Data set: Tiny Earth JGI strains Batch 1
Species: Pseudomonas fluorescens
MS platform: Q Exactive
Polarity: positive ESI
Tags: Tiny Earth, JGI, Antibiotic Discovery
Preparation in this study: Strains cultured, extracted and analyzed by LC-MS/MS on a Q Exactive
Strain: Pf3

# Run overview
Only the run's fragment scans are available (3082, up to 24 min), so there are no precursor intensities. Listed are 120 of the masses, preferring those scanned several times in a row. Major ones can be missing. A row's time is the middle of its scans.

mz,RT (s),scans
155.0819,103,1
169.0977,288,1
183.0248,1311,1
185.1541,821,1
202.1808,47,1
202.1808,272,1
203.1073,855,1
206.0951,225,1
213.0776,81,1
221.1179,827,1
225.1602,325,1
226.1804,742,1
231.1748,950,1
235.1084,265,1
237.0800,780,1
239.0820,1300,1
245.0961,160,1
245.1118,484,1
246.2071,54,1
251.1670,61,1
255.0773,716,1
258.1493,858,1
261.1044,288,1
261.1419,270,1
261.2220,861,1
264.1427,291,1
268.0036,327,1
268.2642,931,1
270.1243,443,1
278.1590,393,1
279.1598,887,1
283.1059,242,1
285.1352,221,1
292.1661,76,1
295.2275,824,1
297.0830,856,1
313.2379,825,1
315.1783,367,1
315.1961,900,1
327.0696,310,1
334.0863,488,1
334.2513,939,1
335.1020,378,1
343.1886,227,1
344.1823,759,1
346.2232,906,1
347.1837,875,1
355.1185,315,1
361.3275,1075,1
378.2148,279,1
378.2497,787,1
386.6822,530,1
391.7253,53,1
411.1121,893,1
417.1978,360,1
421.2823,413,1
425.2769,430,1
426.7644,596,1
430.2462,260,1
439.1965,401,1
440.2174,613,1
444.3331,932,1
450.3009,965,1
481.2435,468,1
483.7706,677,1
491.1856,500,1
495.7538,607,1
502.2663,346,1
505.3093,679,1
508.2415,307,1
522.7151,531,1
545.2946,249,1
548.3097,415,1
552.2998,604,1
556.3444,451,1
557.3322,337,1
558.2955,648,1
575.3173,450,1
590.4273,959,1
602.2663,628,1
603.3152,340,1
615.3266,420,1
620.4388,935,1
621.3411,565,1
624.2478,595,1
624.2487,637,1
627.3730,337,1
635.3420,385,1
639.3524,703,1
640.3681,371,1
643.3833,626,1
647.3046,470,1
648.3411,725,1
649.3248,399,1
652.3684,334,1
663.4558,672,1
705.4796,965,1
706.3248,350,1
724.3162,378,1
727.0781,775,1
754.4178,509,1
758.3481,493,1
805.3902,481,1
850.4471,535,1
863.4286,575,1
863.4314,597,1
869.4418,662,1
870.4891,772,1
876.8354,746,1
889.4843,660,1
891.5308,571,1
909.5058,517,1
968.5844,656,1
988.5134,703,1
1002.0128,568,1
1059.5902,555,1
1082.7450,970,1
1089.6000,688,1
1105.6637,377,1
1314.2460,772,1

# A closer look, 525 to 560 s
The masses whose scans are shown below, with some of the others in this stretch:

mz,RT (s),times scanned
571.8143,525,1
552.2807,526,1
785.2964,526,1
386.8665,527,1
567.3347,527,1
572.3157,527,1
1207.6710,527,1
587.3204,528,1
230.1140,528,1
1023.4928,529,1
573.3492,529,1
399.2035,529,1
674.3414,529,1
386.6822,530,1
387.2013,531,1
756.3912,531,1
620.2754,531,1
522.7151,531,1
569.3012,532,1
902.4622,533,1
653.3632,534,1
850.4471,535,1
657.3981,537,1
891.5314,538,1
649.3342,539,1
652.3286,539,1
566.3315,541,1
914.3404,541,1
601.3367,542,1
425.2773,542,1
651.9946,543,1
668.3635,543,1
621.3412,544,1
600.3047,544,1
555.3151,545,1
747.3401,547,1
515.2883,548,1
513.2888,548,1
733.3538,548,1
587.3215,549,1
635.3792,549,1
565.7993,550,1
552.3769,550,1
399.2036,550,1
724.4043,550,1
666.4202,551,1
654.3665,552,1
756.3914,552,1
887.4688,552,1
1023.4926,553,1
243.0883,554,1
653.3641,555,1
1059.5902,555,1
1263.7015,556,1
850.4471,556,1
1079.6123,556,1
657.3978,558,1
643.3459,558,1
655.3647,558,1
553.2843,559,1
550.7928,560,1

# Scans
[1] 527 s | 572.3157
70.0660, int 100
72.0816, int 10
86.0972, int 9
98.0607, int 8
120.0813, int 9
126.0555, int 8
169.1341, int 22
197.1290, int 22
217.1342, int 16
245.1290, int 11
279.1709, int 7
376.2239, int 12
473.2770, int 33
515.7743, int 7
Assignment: Tentative composition C22H46N5O12+. This spectrum alone may not be enough to confirm it.
Assigned peaks: 70.0660 C4H8N+ | 72.0816 C4H10N+ | 86.0972 C5H12N+ | 98.0607 C5H8NO+ | 120.0813 C8H10N+ | 126.0555 C6H8NO2+ | 169.1341 C9H17N2O+ | 197.1290 C10H17N2O2+ | 217.1342 C13H17N2O+ | 245.1290 C14H17N2O2+ | 279.1709 C15H23N2O3+ | 376.2239 C20H30N3O4+
Structure candidates for C22H42N4O12 [M+NH4]+, most likely first: [N-]=[N+]=NCCOCCOCCOCCOCCOCCOCCOCCOCCNC(=O)COCC(=O)O (0.12) | something else (0.88)

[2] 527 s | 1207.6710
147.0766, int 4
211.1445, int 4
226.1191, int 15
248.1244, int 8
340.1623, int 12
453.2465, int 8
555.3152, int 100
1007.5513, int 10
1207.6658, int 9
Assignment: Tentative composition C54H91N14O17+. Much of the strong signal is not assigned to this ion.

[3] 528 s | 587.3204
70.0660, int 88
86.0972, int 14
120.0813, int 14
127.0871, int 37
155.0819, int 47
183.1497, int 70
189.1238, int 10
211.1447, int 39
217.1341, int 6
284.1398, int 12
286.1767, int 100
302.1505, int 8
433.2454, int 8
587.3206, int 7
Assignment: C29H43N6O7+; most likely C29H42N6O7 as [M+H]+. No structure assigned. Class: Polypeptides.
Assigned peaks: 70.0660 C4H8N+ | 86.0972 C5H12N+ | 120.0813 C8H10N+ | 127.0871 C6H11N2O+ | 155.0819 C7H11N2O2+ | 183.1497 C10H19N2O+ | 189.1238 C8H17N2O3+ | 211.1447 C11H19N2O2+ | 217.1341 C13H17N2O+ | 284.1398 C16H18N3O2+ | 286.1767 C13H24N3O4+ | 302.1505 C16H20N3O3+ | 433.2454 C22H33N4O5+ | 587.3206 C29H43N6O7+ precursor
Structure candidates for C29H42N6O7 [M+H]+, most likely first: CC(C)CC(NC(=O)C1CCCN1C(=O)C(Cc1ccccc1)NC(=O)C1CCCN1C(=O)CN)C(=O)NCC(=O)O (in silico) (0.18) | something else (0.82)

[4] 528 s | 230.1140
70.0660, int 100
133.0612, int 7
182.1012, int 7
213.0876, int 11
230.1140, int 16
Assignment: [M+H]+ of C9H15N3O4; a weak lead is prolylasparagine, NC(=O)CC(NC(=O)C1CCCN1)C(=O)O or something close to it.
Assigned peaks: 70.0660 C4H8N+ | 133.0612 C4H9N2O3+ loss of C5H7NO | 213.0876 C9H13N2O4+ loss of NH3 | 230.1140 C9H16N3O4+ precursor

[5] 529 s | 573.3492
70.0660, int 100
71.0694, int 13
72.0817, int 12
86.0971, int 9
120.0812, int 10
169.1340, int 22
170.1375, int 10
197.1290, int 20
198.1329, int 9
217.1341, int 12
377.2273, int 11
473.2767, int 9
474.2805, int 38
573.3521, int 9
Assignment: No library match. Formula: undetermined. Small ions: 169.1340 C9H17N2O+, 120.0812 C8H10N+, 86.0971 C5H12N+.

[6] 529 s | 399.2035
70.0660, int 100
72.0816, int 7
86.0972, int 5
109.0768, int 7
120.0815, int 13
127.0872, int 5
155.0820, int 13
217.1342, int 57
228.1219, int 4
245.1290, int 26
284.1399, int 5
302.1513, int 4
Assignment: C21H27N4O4+; most likely C21H26N4O4 as [M+H]+. No structure assigned.
Assigned peaks: 70.0660 C4H8N+ | 72.0816 C4H10N+ | 86.0972 C5H12N+ | 109.0768 C6H9N2+ | 120.0815 C8H10N+ | 127.0872 C6H11N2O+ | 155.0820 C7H11N2O2+ | 217.1342 C13H17N2O+ | 245.1290 C14H17N2O2+ | 284.1399 C16H18N3O2+ | 302.1513 C16H20N3O3+ loss of C5H7NO

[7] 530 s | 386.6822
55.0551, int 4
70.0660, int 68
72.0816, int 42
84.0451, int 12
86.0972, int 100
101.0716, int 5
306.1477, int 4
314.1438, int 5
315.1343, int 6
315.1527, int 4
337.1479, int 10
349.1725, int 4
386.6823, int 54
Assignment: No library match. Formula: undetermined. Small ions: 86.0972 C5H12N+, 84.0451 C4H6NO+.

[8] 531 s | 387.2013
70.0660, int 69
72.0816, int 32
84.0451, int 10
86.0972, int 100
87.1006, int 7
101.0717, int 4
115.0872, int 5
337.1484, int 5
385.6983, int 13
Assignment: Tentative composition C18H28N4NaO4+. Another ion of the same compound would help confirm this.
Assigned peaks: 70.0660 C4H8N+ | 72.0816 C4H10N+ | 84.0451 C4H6NO+ | 86.0972 C5H12N+ | 101.0717 C4H9N2O+ | 115.0872 C5H11N2O+

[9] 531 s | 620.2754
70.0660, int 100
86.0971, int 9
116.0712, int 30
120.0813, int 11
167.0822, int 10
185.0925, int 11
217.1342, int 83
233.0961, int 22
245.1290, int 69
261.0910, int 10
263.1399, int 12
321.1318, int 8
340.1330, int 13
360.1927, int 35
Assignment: C29H42N5O8S+; most likely C29H41N5O8S as [M+H]+. No structure assigned. Class: Polypeptides.
Assigned peaks: 70.0660 C4H8N+ | 86.0971 C5H12N+ | 116.0712 C5H10NO2+ | 120.0813 C8H10N+ | 167.0822 C8H11N2O2+ | 185.0925 C8H13N2O3+ | 217.1342 C13H17N2O+ | 245.1290 C14H17N2O2+ | 261.0910 C10H17N2O4S+ | 263.1399 C14H19N2O3+ | 321.1318 C21H21OS+
Structure candidates for C29H41N5O8S [M+H]+, most likely first: CSCCC(NC(=O)C(N)CCC(=O)O)C(=O)N1CCCC1C(=O)NC(Cc1ccccc1)C(=O)N1CCCC1C(=O)O (in silico) (0.23) | something else (0.77)

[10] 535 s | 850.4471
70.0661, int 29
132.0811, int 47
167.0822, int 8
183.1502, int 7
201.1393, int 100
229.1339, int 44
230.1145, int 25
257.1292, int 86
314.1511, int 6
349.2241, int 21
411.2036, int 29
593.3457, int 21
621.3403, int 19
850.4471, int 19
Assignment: Tentative composition C42H60N9O10+.
Assigned peaks: 70.0661 C4H8N+ | 132.0811 C9H10N+ | 167.0822 C8H11N2O2+ | 183.1502 C10H19N2O+ | 201.1393 C13H17N2+ | 229.1339 C14H17N2O+ | 230.1145 C9H16N3O4+ | 257.1292 C15H17N2O2+ | 314.1511 C17H20N3O3+ | 850.4471 C42H60N9O10+ precursor

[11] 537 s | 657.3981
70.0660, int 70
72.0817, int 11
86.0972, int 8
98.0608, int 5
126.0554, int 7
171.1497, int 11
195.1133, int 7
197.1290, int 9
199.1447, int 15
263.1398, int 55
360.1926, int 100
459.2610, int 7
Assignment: [M+H]+ of C34H52N6O7; a weak lead is CC(C)C(N)C(=O)NC(C(=O)NC(C(=O)N1CCCC1C(=O)N1CCCC1C(=O)NC(Cc1ccccc1)C(=O)O)C(C)C)C(C)C or something close to it. Class: Polypeptides.
Assigned peaks: 70.0660 C4H8N+ | 72.0817 C4H10N+ | 86.0972 C5H12N+ | 98.0608 C5H8NO+ | 126.0554 C6H8NO2+ | 171.1497 C9H19N2O+ | 195.1133 C10H15N2O2+ | 197.1290 C10H17N2O2+ | 199.1447 C10H19N2O2+ | 263.1398 C14H19N2O3+ | 360.1926 C19H26N3O4+ | 459.2610 C24H35N4O5+

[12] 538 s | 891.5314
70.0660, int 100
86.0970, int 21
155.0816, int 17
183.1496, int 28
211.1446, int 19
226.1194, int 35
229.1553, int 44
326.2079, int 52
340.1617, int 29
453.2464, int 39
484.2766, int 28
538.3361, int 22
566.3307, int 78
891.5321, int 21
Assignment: C42H71N10O11+; most likely C42H70N10O11 as [M+H]+. No structure assigned.
Assigned peaks: 70.0660 C4H8N+ | 86.0970 C5H12N+ | 155.0816 C7H11N2O2+ | 183.1496 C10H19N2O+ | 211.1446 C11H19N2O2+ | 226.1194 C10H16N3O3+ | 229.1553 C11H21N2O3+ | 326.2079 C16H28N3O4+ | 340.1617 C13H26NO9+ | 891.5321 C42H71N10O11+ precursor

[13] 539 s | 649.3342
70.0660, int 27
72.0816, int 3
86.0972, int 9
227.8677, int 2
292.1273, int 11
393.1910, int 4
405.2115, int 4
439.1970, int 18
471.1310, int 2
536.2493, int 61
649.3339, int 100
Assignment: Tentative composition C29H45N8O9+. This spectrum alone may not be enough to confirm it.
Assigned peaks: 70.0660 C4H8N+ | 72.0816 C4H10N+ | 86.0972 C5H12N+ | 405.2115 C15H29N6O7+ | 439.1970 C22H31O9+ | 536.2493 C23H34N7O8+ | 649.3339 C29H45N8O9+ precursor

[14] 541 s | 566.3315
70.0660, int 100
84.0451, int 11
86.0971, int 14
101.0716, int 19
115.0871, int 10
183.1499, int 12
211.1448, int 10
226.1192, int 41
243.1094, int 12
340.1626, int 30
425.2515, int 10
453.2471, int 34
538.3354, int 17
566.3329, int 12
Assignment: C26H44N7O7+; most likely C26H43N7O7 as [M+H]+. No structure assigned.
Assigned peaks: 70.0660 C4H8N+ | 84.0451 C4H6NO+ | 86.0971 C5H12N+ | 101.0716 C4H9N2O+ | 115.0871 C5H11N2O+ | 183.1499 C10H19N2O+ | 211.1448 C11H19N2O2+ | 226.1192 C10H16N3O3+ | 243.1094 C9H15N4O4+ | 340.1626 C14H22N5O5+ | 425.2515 C19H33N6O5+ | 453.2471 C20H33N6O6+ | 538.3354 C25H44N7O6+ loss of CO | 566.3329 C26H44N7O7+ precursor

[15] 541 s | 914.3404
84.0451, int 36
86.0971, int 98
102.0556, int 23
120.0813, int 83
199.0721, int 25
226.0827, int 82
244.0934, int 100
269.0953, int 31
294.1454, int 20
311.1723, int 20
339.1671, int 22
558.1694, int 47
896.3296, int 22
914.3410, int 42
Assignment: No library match. Formula: undetermined. Neutral losses: H2O to 896.3296. Small ions: 120.0813 C8H10N+, 102.0556 C4H8NO2+, 86.0971 C5H12N+, 84.0451 C4H6NO+.

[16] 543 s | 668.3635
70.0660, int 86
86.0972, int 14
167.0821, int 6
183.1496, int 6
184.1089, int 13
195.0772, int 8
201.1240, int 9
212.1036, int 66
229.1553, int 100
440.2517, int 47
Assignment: C30H50N7O10+; most likely C30H49N7O10 as [M+H]+. No structure assigned.
Assigned peaks: 70.0660 C4H8N+ | 86.0972 C5H12N+ | 167.0821 C8H11N2O2+ | 183.1496 C10H19N2O+ | 184.1089 C8H14N3O2+ | 195.0772 C9H11N2O3+ | 201.1240 C9H17N2O3+ | 212.1036 C9H14N3O3+ | 229.1553 C11H21N2O3+

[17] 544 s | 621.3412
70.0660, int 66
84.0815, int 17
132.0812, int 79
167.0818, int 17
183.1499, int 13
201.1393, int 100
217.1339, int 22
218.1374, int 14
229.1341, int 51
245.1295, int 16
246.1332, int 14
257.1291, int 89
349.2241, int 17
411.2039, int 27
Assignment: C33H45N6O6+; most likely C33H44N6O6 as [M+H]+. No structure assigned.
Assigned peaks: 70.0660 C4H8N+ | 84.0815 C5H10N+ | 132.0812 C9H10N+ | 167.0818 C8H11N2O2+ | 183.1499 C10H19N2O+ | 201.1393 C13H17N2+ | 217.1339 C13H17N2O+ | 229.1341 C14H17N2O+ | 245.1295 C14H17N2O2+ | 257.1291 C15H17N2O2+ | 349.2241 C18H29N4O3+ | 411.2039 C22H27N4O4+

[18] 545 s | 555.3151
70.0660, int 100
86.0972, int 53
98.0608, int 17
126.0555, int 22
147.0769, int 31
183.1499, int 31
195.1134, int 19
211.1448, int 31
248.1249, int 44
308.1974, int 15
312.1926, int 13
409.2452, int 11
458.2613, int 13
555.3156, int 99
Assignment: C25H43N6O8+; most likely C25H42N6O8 as [M+H]+. No structure assigned.
Assigned peaks: 70.0660 C4H8N+ | 86.0972 C5H12N+ | 98.0608 C5H8NO+ | 126.0555 C6H8NO2+ | 147.0769 C5H11N2O3+ | 183.1499 C10H19N2O+ | 195.1134 C10H15N2O2+ | 211.1448 C11H19N2O2+ | 248.1249 C9H18N3O5+ | 308.1974 C16H26N3O3+ | 312.1926 C15H26N3O4+ | 409.2452 C20H33N4O5+ | 458.2613 C20H36N5O7+ loss of C5H7NO | 555.3156 C25H43N6O8+ precursor
Structure candidates for C25H42N6O8 [M+H]+, most likely first: CC(C)CC(NC(=O)C1CCCN1C(=O)C1CCCN1)C(=O)NC(C(=O)NC(CCC(N)=O)C(=O)O)C(C)O (in silico) (0.09) | CCC(C)C(NC(=O)C1CCCN1C(=O)C1CCCN1)C(=O)NC(C(=O)NC(CCC(N)=O)C(=O)O)C(C)O (in silico) (0.05) | something else (0.86)

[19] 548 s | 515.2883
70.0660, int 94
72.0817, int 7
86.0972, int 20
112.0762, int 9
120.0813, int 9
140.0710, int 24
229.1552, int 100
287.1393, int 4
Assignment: C27H39N4O6+; most likely C27H38N4O6 as [M+H]+. No structure assigned.
Assigned peaks: 70.0660 C4H8N+ | 72.0817 C4H10N+ | 86.0972 C5H12N+ | 112.0762 C6H10NO+ | 120.0813 C8H10N+ | 140.0710 C7H10NO2+ | 229.1552 C11H21N2O3+ | 287.1393 C16H19N2O3+

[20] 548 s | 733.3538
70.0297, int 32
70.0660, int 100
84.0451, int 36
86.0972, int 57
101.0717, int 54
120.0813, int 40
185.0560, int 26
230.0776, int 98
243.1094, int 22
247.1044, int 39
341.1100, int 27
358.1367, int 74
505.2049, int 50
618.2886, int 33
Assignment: C33H49N8O11+; most likely C33H48N8O11 as [M+H]+. No structure assigned. Class: Polypeptides.
Assigned peaks: 70.0297 C3H4NO+ | 70.0660 C4H8N+ | 84.0451 C4H6NO+ | 86.0972 C5H12N+ | 101.0717 C4H9N2O+ | 120.0813 C8H10N+ | 185.0560 C7H9N2O4+ | 230.0776 C8H12N3O5+ | 243.1094 C9H15N4O4+ | 247.1044 C8H15N4O5+ | 505.2049 C22H29N6O8+ | 618.2886 C28H40N7O9+

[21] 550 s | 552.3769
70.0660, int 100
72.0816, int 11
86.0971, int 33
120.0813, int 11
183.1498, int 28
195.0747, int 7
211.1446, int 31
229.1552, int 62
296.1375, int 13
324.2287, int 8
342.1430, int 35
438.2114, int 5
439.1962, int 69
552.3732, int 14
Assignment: C28H50N5O6+; most likely C28H49N5O6 as [M+H]+. No structure assigned.
Assigned peaks: 70.0660 C4H8N+ | 72.0816 C4H10N+ | 86.0971 C5H12N+ | 120.0813 C8H10N+ | 183.1498 C10H19N2O+ | 211.1446 C11H19N2O2+ | 229.1552 C11H21N2O3+ | 296.1375 C14H20N2O5+• | 324.2287 C17H30N3O3+ | 342.1430 C13H20N5O6+ | 552.3732 C28H50N5O6+ precursor
Structure candidates for C28H49N5O6 [M+H]+, most likely first: CCC(C)C(N)C(=O)N1CCCC1C(=O)NC(C(=O)N1CCCC1C(=O)NC(C(=O)O)C(C)CC)C(C)CC (in silico) (0.16) | CC(C)CC(N)C(=O)N1CCCC1C(=O)NC(CC(C)C)C(=O)N1CCCC1C(=O)NC(CC(C)C)C(=O)O (0.08) | something else (0.76)

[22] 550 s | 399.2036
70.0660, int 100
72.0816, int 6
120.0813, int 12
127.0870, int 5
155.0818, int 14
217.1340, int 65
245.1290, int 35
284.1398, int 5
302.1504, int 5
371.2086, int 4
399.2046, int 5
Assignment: C21H27N4O4+; most likely C21H26N4O4 as [M+H]+. No structure assigned.
Assigned peaks: 70.0660 C4H8N+ | 72.0816 C4H10N+ | 120.0813 C8H10N+ | 127.0870 C6H11N2O+ | 155.0818 C7H11N2O2+ | 217.1340 C13H17N2O+ | 245.1290 C14H17N2O2+ | 284.1398 C16H18N3O2+ | 302.1504 C16H20N3O3+ loss of C5H7NO | 371.2086 C20H27N4O3+ loss of CO | 399.2046 C21H27N4O4+ precursor

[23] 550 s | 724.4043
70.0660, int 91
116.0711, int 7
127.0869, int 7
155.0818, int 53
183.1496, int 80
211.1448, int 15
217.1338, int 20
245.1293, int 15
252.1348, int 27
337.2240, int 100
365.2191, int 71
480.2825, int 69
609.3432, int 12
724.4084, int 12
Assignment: C37H54N7O8+; most likely C37H53N7O8 as [M+H]+. No structure assigned.
Assigned peaks: 70.0660 C4H8N+ | 116.0711 C5H10NO2+ | 127.0869 C6H11N2O+ | 155.0818 C7H11N2O2+ | 183.1496 C10H19N2O+ | 211.1448 C11H19N2O2+ | 217.1338 C13H17N2O+ | 245.1293 C14H17N2O2+ | 252.1348 C12H18N3O3+ | 480.2825 C23H38N5O6+ | 724.4084 C37H54N7O8+ precursor
Structure candidates for C37H53N7O8 [M+H]+, most likely first: CCC(C)C(NC(=O)C1CCCN1C(=O)CNC(=O)C1CCCN1C(=O)C(Cc1ccccc1)NC(=O)C1CCCN1)C(=O)N1CCCC1C(=O)O (in silico) (0.09) | CC(C)CC(NC(=O)C1CCCN1C(=O)CNC(=O)C1CCCN1C(=O)C(Cc1ccccc1)NC(=O)C1CCCN1)C(=O)N1CCCC1C(=O)O (in silico) (0.03) | something else (0.88)

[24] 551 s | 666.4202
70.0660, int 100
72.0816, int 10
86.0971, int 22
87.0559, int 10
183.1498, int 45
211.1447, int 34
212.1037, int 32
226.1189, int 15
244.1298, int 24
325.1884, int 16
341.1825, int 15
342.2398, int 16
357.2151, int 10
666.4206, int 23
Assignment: C32H56N7O8+; most likely C32H55N7O8 as [M+H]+. No structure assigned.
Assigned peaks: 70.0660 C4H8N+ | 72.0816 C4H10N+ | 86.0971 C5H12N+ | 87.0559 C3H7N2O+ | 183.1498 C10H19N2O+ | 211.1447 C11H19N2O2+ | 212.1037 C9H14N3O3+ | 226.1189 C10H16N3O3+ | 244.1298 C10H18N3O4+ | 325.1884 C15H25N4O4+ | 341.1825 C15H25N4O5+ | 342.2398 C17H32N3O4+ | 357.2151 C16H29N4O5+ | 666.4206 C32H56N7O8+ precursor

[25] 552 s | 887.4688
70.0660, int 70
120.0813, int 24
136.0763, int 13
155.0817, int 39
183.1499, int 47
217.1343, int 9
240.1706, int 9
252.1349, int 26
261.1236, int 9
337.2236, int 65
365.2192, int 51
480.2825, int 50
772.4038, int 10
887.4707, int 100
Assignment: C46H63N8O10+; most likely C46H62N8O10 as [M+H]+. No structure assigned. Class: Carboxylic acids and derivatives.
Assigned peaks: 70.0660 C4H8N+ | 120.0813 C8H10N+ | 136.0763 C8H10NO+ | 155.0817 C7H11N2O2+ | 183.1499 C10H19N2O+ | 217.1343 C13H17N2O+ | 252.1349 C12H18N3O3+ | 261.1236 C14H17N2O3+ | 337.2236 C16H33O7+ | 772.4038 C41H54N7O8+ | 887.4707 C46H63N8O10+ precursor
Structure candidates for C46H62N8O10 [M+H]+, most likely first: CCC(C)C(NC(=O)C1CCCN1C(=O)CNC(=O)C1CCCN1C(=O)C(Cc1ccccc1)NC(=O)C1CCCN1C(=O)C(N)Cc1ccc(O)cc1)C(=O)N1CCCC1C(=O)O (0.49) | CC(C)CC(NC(=O)C1CCCN1C(=O)CNC(=O)C1CCCN1C(=O)C(Cc1ccccc1)NC(=O)C1CCCN1C(=O)C(N)Cc1ccc(O)cc1)C(=O)N1CCCC1C(=O)O (in silico) (0.04) | something else (0.47)

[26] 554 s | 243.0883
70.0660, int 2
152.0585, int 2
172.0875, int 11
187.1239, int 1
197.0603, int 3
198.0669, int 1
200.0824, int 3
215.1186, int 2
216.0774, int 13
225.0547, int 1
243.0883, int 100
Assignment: [M+H]+ of C12H10N4O2: lumichrome, Cc1cc2nc3[nH]c(=O)[nH]c(=O)c3nc2cc1C.
Assigned peaks: 152.0585 C7H8N2O2+• | 172.0875 C10H10N3+ loss of C2HNO2 | 198.0669 C11H8N3O+ loss of CH3NO | 200.0824 C11H10N3O+ loss of HNCO | 216.0774 C11H10N3O2+ loss of HCN | 243.0883 C12H11N4O2+ precursor
Structure candidates for C12H10N4O2 [M+H]+, most likely first: lumichrome, Cc1cc2nc3[nH]c(=O)[nH]c(=O)c3nc2cc1C (0.91) | something else (0.09)

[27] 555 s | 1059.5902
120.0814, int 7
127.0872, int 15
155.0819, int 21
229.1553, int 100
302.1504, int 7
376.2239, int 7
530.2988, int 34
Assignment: Ion formula C54H79N10O12+; adduct and structure open. Class: Polypeptides.
Assigned peaks: 120.0814 C8H10N+ | 127.0872 C6H11N2O+ | 155.0819 C7H11N2O2+ | 229.1553 C11H21N2O3+ | 302.1504 C16H20N3O3+ | 376.2239 C20H30N3O4+

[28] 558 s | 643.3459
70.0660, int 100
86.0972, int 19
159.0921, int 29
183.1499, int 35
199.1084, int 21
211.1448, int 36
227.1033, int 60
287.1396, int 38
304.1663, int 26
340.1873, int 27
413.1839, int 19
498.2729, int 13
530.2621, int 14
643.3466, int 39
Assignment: C32H47N6O8+; most likely C32H46N6O8 as [M+H]+. No structure assigned.
Assigned peaks: 70.0660 C4H8N+ | 86.0972 C5H12N+ | 159.0921 C10H11N2+ | 183.1499 C10H19N2O+ | 199.1084 C9H15N2O3+ | 211.1448 C11H19N2O2+ | 227.1033 C10H15N2O4+ | 287.1396 C16H19N2O3+ | 304.1663 C16H22N3O3+ | 340.1873 C16H26N3O5+ | 413.1839 C21H25N4O5+ | 498.2729 C26H36N5O5+ | 530.2621 C26H36N5O7+ | 643.3466 C32H47N6O8+ precursor

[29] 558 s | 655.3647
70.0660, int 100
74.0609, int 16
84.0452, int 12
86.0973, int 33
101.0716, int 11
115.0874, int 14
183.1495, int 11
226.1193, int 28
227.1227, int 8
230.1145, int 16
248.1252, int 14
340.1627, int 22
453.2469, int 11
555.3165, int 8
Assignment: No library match. Formula: undetermined. Small ions: 115.0874 C5H11N2O+, 101.0716 C4H9N2O+, 84.0452 C4H6NO+.

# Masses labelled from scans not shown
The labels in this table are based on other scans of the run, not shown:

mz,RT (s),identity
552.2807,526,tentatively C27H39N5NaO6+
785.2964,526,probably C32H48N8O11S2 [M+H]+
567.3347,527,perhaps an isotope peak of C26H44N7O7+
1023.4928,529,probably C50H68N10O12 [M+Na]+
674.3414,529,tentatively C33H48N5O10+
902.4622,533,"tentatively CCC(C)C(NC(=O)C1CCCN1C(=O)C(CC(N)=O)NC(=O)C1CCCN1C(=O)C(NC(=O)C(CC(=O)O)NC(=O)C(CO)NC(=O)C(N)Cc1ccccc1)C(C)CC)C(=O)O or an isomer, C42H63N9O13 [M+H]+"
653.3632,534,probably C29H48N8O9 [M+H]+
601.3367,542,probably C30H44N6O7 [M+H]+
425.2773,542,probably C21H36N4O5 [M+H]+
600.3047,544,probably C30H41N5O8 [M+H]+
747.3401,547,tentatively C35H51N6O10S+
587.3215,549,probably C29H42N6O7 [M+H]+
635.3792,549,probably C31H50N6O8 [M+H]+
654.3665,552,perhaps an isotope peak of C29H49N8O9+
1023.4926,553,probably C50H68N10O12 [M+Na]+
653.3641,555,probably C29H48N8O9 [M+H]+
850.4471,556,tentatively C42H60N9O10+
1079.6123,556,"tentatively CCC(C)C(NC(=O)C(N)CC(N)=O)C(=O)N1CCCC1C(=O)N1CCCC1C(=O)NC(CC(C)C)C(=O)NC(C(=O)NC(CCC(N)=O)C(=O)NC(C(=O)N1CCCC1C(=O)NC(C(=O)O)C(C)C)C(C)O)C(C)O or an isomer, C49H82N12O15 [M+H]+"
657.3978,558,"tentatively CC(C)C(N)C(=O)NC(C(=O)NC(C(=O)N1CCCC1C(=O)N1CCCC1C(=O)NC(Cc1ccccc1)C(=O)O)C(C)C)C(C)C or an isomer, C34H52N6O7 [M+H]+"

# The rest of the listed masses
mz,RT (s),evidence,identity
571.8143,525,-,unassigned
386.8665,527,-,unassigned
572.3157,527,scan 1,tentatively C22H46N5O12+
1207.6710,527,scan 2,tentatively C54H91N14O17+ (the spectrum may be mixed)
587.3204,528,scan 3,probably C29H42N6O7 [M+H]+
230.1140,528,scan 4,"tentatively prolylasparagine or an isomer, C9H15N3O4 [M+H]+"
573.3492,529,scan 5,unassigned
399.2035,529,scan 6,probably C21H26N4O4 [M+H]+
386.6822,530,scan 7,unassigned
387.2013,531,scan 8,tentatively C18H28N4NaO4+
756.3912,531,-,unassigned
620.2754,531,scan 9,probably C29H41N5O8S [M+H]+
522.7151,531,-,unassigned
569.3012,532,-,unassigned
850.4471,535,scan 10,tentatively C42H60N9O10+
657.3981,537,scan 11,"tentatively CC(C)C(N)C(=O)NC(C(=O)NC(C(=O)N1CCCC1C(=O)N1CCCC1C(=O)NC(Cc1ccccc1)C(=O)O)C(C)C)C(C)C or an isomer, C34H52N6O7 [M+H]+"
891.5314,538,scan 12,probably C42H70N10O11 [M+H]+
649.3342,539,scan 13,tentatively C29H45N8O9+
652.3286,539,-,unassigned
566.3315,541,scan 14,probably C26H43N7O7 [M+H]+
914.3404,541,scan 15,unassigned
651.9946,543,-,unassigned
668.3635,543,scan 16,probably C30H49N7O10 [M+H]+
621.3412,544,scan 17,probably C33H44N6O6 [M+H]+
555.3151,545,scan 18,probably C25H42N6O8 [M+H]+
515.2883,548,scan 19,probably C27H38N4O6 [M+H]+
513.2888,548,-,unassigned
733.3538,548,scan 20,probably C33H48N8O11 [M+H]+
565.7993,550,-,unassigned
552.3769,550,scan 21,probably C28H49N5O6 [M+H]+
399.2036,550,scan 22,probably C21H26N4O4 [M+H]+
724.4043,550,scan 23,probably C37H53N7O8 [M+H]+
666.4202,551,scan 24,probably C32H55N7O8 [M+H]+
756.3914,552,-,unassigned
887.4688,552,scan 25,probably C46H62N8O10 [M+H]+
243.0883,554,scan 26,"lumichrome, C12H10N4O2 [M+H]+"
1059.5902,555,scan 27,C54H79N10O12+
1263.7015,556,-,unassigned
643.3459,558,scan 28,probably C32H46N6O8 [M+H]+
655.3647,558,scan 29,unassigned
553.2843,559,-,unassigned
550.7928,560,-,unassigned